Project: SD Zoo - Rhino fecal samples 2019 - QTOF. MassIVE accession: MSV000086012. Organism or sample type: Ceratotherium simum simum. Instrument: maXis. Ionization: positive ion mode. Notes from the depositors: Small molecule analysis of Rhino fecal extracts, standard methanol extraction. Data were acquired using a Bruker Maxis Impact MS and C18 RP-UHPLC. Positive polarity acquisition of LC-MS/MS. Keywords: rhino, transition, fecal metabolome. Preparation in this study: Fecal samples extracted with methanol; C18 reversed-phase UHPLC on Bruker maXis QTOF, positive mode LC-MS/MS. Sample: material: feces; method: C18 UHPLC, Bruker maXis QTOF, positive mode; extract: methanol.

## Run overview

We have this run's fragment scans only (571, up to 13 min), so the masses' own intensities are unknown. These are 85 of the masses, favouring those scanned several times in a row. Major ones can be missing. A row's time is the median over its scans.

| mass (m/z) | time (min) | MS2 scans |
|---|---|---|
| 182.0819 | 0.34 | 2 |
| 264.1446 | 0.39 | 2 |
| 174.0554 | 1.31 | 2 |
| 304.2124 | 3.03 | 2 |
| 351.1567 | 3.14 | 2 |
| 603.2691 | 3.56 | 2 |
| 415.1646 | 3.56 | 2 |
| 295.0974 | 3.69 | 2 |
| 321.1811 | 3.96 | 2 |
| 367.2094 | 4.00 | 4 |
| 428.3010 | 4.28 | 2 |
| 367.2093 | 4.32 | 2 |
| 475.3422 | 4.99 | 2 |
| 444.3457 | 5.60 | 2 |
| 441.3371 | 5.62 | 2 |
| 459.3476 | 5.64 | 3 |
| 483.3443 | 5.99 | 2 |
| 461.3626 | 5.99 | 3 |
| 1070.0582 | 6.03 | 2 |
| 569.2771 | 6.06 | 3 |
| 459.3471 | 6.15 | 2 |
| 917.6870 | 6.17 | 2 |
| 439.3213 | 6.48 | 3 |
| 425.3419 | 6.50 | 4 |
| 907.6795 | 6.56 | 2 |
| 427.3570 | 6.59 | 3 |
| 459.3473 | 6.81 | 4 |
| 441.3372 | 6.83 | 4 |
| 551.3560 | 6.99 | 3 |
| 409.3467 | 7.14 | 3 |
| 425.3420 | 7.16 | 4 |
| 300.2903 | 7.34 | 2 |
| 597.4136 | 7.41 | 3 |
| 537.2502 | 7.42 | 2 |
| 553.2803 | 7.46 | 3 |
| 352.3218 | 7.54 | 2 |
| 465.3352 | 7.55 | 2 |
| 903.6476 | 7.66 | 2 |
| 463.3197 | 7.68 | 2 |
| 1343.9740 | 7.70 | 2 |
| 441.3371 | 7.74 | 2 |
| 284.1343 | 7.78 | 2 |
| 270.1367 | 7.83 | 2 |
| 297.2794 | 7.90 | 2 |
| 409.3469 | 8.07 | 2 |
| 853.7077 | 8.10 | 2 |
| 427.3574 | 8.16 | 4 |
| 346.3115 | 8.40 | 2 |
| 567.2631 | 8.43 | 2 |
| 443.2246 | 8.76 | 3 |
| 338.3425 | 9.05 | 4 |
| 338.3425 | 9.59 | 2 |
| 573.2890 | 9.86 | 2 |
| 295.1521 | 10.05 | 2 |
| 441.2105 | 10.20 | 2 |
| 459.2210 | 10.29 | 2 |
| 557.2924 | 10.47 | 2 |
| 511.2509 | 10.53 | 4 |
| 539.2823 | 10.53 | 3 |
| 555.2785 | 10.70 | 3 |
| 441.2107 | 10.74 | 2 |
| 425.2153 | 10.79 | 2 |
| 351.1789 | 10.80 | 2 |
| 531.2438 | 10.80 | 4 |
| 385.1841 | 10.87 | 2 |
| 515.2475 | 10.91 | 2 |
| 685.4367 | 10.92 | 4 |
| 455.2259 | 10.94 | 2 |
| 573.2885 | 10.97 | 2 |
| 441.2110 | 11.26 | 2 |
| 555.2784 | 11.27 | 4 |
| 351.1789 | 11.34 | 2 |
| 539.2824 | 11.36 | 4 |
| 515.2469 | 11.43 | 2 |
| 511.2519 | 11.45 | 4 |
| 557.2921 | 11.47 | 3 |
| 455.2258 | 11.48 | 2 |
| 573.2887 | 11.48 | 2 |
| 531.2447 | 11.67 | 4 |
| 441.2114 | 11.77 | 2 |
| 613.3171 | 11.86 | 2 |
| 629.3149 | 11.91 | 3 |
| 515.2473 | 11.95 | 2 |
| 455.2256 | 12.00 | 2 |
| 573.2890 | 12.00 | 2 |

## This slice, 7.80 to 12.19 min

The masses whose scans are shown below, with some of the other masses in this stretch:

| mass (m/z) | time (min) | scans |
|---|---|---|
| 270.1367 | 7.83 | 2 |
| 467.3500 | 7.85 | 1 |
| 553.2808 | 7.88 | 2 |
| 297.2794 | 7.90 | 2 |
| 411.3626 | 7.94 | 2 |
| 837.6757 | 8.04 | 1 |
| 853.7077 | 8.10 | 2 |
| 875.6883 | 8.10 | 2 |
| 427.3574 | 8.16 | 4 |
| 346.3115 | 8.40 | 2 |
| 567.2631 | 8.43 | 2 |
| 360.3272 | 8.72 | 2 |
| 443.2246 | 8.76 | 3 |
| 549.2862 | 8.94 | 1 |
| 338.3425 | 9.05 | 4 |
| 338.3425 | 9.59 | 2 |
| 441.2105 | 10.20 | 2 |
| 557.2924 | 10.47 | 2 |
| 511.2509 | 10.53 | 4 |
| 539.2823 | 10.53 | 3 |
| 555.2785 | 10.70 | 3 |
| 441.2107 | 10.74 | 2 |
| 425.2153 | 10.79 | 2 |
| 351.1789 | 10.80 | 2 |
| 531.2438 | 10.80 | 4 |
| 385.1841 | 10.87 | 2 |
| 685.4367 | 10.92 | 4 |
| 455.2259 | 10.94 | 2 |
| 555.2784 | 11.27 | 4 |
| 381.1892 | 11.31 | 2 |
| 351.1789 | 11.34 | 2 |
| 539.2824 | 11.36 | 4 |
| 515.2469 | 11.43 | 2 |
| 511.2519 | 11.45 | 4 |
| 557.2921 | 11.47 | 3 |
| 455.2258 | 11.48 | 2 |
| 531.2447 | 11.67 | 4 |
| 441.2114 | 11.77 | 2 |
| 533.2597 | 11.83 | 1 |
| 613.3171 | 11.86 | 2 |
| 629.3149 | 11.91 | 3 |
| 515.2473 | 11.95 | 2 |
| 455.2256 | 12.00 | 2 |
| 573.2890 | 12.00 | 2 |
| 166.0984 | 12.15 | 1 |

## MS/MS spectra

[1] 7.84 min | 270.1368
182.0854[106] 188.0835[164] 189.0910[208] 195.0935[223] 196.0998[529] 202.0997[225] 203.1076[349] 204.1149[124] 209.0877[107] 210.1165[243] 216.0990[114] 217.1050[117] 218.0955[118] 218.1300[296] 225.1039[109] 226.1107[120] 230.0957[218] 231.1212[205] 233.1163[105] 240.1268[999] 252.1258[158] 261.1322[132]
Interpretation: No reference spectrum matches. Formula: undetermined. Neutral losses: H2O to 252.1258, CH2O to 240.1268, C2H4O2 to 210.1165.

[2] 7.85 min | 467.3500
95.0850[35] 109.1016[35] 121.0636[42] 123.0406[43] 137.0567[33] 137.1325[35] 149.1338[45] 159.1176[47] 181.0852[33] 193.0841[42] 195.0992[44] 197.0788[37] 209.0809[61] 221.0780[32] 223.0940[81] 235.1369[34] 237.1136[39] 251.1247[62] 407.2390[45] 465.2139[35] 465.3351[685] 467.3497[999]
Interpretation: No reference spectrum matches. Formula: undetermined. By mass alone: 159.1176 C12H15+, 149.1338 C11H17+, 109.1016 C8H13+.

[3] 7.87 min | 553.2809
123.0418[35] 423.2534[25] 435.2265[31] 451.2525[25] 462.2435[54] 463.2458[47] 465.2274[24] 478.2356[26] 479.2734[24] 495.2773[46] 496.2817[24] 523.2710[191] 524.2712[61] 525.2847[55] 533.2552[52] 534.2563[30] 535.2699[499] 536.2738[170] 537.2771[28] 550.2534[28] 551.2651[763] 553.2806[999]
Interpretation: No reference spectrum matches. Formula: undetermined. Neutral losses: H2O to 535.2699, CH2O to 523.2710.

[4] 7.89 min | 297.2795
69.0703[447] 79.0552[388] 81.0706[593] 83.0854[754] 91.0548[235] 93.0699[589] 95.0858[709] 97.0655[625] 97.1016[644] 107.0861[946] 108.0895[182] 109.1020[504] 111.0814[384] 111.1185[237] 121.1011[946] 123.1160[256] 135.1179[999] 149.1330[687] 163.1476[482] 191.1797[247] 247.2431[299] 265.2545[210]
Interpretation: A weak lead: FA 18:1 methyl ester, C19H36O2, [M+H]+. (p = 0.54).
Annotated peaks:
69.0703: C5H9+
79.0552: C6H7+
81.0706: C6H9+
83.0854: C6H11+
91.0548: C7H7+
93.0699: C7H9+
95.0858: C7H11+
97.0655: C6H9O+
97.1016: C7H13+
107.0861: C8H11+
109.1020: C8H13+
111.0814: C7H11O+
111.1185: C8H15+
121.1011: C9H13+
123.1160: C9H15+
135.1179: C10H15+
149.1330: C11H17+
163.1476: C12H19+
247.2431: C18H31+
265.2545: C18H33O+ (CH4O lost)

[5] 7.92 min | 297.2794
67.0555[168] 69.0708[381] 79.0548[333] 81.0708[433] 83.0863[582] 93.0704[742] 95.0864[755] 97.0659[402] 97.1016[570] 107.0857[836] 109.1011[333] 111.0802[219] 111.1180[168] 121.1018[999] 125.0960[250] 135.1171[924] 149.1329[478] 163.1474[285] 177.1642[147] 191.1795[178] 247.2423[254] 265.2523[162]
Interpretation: Ion C19H37O2+, likely [M+H]+ of C19H36O2; structure open. (p = 0.82). Class: Fatty Acyls.
Annotated peaks:
67.0555: C5H7+
69.0708: C5H9+
79.0548: C6H7+
81.0708: C6H9+
83.0863: C6H11+
93.0704: C7H9+
95.0864: C7H11+
97.0659: C6H9O+
97.1016: C7H13+
107.0857: C8H11+
109.1011: C8H13+
111.0802: C7H11O+
111.1180: C8H15+
121.1018: C9H13+
125.0960: C8H13O+
135.1171: C10H15+
149.1329: C11H17+
163.1474: C12H19+
247.2423: C18H31+
265.2523: C18H33O+ (CH4O lost)

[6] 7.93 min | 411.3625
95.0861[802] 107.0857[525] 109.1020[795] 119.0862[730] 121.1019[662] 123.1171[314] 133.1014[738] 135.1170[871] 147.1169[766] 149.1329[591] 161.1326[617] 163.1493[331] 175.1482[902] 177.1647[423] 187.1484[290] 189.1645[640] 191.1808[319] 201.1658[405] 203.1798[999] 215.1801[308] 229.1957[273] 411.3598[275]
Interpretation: Composition C29H47O+; not identified further. (p = 1.00). Class: Prenol lipids.
Annotated peaks:
95.0861: C7H11+
107.0857: C8H11+
109.1020: C8H13+
119.0862: C9H11+
121.1019: C9H13+
123.1171: C9H15+
133.1014: C10H13+
135.1170: C10H15+
147.1169: C11H15+
149.1329: C11H17+
161.1326: C12H17+
163.1493: C12H19+
175.1482: C13H19+
177.1647: C13H21+
187.1484: C14H19+
189.1645: C14H21+
191.1808: C14H23+
201.1658: C15H21+
203.1798: C15H23+
215.1801: C16H23+
229.1957: C17H25+
411.3598: C29H47O+ precursor

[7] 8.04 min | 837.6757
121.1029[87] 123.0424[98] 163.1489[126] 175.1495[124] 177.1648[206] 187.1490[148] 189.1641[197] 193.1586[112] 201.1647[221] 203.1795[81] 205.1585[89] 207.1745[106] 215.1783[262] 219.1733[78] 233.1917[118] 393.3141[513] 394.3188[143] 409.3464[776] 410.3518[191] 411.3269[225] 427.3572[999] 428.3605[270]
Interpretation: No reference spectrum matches. Formula: undetermined. By mass alone: 163.1489 C12H19+, 121.1029 C9H13+.

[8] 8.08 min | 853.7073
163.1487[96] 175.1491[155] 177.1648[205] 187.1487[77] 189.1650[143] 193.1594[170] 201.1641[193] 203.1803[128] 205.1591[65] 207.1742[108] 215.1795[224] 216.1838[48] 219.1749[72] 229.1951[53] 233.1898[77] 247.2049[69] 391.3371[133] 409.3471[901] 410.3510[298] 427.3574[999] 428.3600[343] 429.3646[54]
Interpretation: Composition C58H93O4+; not identified further. (p = 0.93).
Annotated peaks:
163.1487: C12H19+
175.1491: C13H19+
177.1648: C13H21+
187.1487: C14H19+
189.1650: C14H21+
193.1594: C13H21O+
201.1641: C15H21+
203.1803: C15H23+
205.1591: C14H21O+
207.1742: C14H23O+
215.1795: C16H23+
219.1749: C15H23O+
229.1951: C17H25+
233.1898: C16H25O+
247.2049: C17H27O+
391.3371: C29H43+
409.3471: C29H45O+
427.3574: C29H47O2+

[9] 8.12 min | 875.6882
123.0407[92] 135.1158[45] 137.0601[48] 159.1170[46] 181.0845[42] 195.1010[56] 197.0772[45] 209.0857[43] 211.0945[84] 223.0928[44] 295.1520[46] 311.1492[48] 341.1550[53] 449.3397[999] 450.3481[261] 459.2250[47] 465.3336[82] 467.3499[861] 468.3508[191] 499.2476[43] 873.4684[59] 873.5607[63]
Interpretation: Composition C58H92NaO4+; not identified further. Another ion of the same compound would help confirm this. (p = 0.91).
Annotated peaks:
159.1170: C12H15+
181.0845: C8H14NaO3+
211.0945: C9H16NaO4+
223.0928: C10H16NaO4+

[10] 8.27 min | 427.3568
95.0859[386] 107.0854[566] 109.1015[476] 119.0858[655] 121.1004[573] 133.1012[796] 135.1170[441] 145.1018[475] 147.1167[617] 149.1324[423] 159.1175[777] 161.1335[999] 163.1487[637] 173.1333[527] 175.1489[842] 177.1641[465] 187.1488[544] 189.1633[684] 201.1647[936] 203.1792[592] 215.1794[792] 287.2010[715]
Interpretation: Composition C29H47O2+; not identified further. (p = 1.00).
Annotated peaks:
95.0859: C7H11+
107.0854: C8H11+
109.1015: C8H13+
119.0858: C9H11+
121.1004: C9H13+
133.1012: C10H13+
135.1170: C10H15+
145.1018: C11H13+
147.1167: C11H15+
149.1324: C11H17+
159.1175: C12H15+
161.1335: C12H17+
163.1487: C12H19+
173.1333: C13H17+
175.1489: C13H19+
177.1641: C13H21+
187.1488: C14H19+
189.1633: C14H21+
201.1647: C15H21+
203.1792: C15H23+
215.1794: C16H23+
287.2010: C19H27O2+

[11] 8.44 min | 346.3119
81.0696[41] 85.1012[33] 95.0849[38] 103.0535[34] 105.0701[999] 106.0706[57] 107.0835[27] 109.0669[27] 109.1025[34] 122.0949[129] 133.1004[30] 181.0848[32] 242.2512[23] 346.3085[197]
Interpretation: Composition C23H40NO+; not identified further. (p = 1.00). Class: Fatty Acyls.
Annotated peaks:
81.0696: C6H9+
105.0701: C8H9+
346.3085: C23H40NO+ precursor

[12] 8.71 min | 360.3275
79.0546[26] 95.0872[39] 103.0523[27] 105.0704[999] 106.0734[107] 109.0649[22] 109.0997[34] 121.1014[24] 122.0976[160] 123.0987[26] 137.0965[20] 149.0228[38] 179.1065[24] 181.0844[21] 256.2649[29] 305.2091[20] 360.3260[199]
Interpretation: Likely C16 0 N-Acyl 2-phenylethylamine, CCCCCCCCCCCCCCCC(=O)NCCc1ccccc1 or a close isomer (C24H41NO, [M+H]+). (p = 0.78). Class: Fatty Acyls.
Annotated peaks:
105.0704: C8H9+
122.0976: C8H12N+
360.3260: C24H42NO+ precursor

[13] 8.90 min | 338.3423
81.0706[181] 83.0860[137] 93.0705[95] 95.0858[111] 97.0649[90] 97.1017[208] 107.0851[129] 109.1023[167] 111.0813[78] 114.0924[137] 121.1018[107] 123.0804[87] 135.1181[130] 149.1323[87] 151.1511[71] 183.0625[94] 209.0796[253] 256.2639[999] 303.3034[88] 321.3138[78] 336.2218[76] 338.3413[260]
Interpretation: Ion C22H44NO+, likely [M+H]+ of C22H43NO; structure open. (p = 0.75).
Annotated peaks:
81.0706: C6H9+
83.0860: C6H11+
93.0705: C7H9+
95.0858: C7H11+
97.0649: C6H9O+
97.1017: C7H13+
107.0851: C8H11+
109.1023: C8H13+
111.0813: C7H11O+
114.0924: C6H12NO+
121.1018: C9H13+
123.0804: C8H11O+
135.1181: C10H15+
149.1323: C11H17+
256.2639: C16H34NO+ (C6H10 lost)
303.3034: C22H39+ (H2O + NH3 lost)
321.3138: C22H41O+ (NH3 lost)
338.3413: C22H44NO+ precursor
Possible structures for C22H43NO [M+H]+ (probability):
N-cyclohexylhexadecanamide, CCCCCCCCCCCCCCCC(=O)NC1CCCCC1, p=0.41
other, p=0.59

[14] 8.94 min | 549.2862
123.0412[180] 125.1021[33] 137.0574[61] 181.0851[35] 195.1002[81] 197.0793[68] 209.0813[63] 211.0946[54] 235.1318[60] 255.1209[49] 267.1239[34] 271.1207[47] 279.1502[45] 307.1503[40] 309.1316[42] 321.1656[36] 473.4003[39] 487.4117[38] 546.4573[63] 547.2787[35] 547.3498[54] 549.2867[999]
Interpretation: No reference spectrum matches. Formula: undetermined.

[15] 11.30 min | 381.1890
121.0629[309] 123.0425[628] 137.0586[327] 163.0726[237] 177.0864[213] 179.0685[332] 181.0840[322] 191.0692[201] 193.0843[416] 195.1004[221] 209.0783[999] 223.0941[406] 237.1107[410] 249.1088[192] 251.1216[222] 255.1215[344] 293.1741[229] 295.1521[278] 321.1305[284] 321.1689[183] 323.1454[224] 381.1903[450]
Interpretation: Ion C18H30NaO7+, likely [M+Na]+ of C18H30O7; structure open. (p = 0.92).
Annotated peaks:
121.0629: C6H10NaO+
163.0726: C8H12NaO2+
179.0685: C8H12NaO3+
181.0840: C8H14NaO3+
193.0843: C9H14NaO3+
223.0941: C10H16NaO4+
249.1088: C12H18NaO4+
295.1521: C14H24NaO5+ (C4H6O2 lost)
321.1305: C15H22NaO6+ (C3H8O lost)
321.1689: C16H26NaO5+ (C2H4O2 lost)
323.1454: C15H24NaO6+ (C3H6O lost)
381.1903: C18H30NaO7+ precursor

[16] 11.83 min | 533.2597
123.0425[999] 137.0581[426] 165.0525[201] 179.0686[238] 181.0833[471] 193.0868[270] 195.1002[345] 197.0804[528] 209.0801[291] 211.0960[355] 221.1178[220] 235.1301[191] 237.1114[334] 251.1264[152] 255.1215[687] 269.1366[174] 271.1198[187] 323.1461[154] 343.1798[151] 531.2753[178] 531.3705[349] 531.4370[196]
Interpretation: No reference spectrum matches. Formula candidates: C23H42NaO12+, score 0.09.

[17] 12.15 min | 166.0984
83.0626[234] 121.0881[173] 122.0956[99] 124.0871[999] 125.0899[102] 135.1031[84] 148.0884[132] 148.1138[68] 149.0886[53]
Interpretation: Ion C8H12N3O+, likely [M+H]+ of C8H11N3O; structure open. (p = 0.93). Class: Organonitrogen compounds.
Annotated peaks:
124.0871: C6H10N3+ (C2H2O lost)
148.0884: C8H10N3+ (H2O lost)
Possible structures for C8H11N3O [M+H]+ (probability):
N-(4,6-dimethylpyrimidin-2-yl)acetamide, CC(=O)Nc1nc(C)cc(C)n1, p=0.05
N-(2,5-dimethylpyrimidin-4-yl)acetamide, CC(=O)Nc1nc(C)ncc1C (in silico), p=0.05
other, p=0.90

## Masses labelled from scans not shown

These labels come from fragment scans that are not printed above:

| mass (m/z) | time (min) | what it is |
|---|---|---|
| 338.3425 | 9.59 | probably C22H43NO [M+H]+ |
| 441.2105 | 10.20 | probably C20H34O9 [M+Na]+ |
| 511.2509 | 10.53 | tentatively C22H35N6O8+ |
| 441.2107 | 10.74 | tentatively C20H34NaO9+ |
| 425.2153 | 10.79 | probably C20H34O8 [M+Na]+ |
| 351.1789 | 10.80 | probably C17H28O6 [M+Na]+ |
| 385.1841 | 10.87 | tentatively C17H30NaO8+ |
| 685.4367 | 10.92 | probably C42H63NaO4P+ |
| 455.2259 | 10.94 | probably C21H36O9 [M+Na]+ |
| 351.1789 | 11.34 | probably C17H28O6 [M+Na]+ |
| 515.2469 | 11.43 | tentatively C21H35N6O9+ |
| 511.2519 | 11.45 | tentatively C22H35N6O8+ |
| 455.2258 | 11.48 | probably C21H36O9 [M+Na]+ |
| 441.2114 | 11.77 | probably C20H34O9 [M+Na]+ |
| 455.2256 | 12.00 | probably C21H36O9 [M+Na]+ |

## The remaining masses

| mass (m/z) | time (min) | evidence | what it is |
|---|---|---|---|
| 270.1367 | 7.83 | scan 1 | unknown |
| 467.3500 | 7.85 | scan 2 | unknown |
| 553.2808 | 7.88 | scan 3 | unknown |
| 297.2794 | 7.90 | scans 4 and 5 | tentatively FA 18:1 methyl ester, C19H36O2 [M+H]+ |
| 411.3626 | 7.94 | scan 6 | C29H47O+ |
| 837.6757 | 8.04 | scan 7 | unknown |
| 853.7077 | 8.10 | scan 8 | C58H93O4+ |
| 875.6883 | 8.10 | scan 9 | probably C58H92NaO4+ |
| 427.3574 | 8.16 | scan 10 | C29H47O2+ |
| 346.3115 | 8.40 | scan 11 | C23H40NO+ |
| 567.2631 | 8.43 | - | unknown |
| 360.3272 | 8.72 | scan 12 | likely C16 0 N-Acyl 2-phenylethylamine or an isomer, C24H41NO [M+H]+ |
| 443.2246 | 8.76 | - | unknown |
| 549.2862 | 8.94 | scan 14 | unknown |
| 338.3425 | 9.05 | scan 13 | probably C22H43NO [M+H]+ |
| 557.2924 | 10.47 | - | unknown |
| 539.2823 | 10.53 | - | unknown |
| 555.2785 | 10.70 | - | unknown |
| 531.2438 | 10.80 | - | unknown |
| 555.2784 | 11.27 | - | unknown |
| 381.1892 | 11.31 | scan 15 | probably C18H30O7 [M+Na]+ |
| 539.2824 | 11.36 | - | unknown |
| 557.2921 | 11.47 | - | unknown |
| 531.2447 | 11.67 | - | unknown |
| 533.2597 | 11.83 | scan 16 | unknown |
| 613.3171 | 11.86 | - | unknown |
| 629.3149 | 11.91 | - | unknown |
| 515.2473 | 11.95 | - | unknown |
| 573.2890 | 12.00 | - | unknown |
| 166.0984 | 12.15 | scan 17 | probably C8H11N3O [M+H]+ |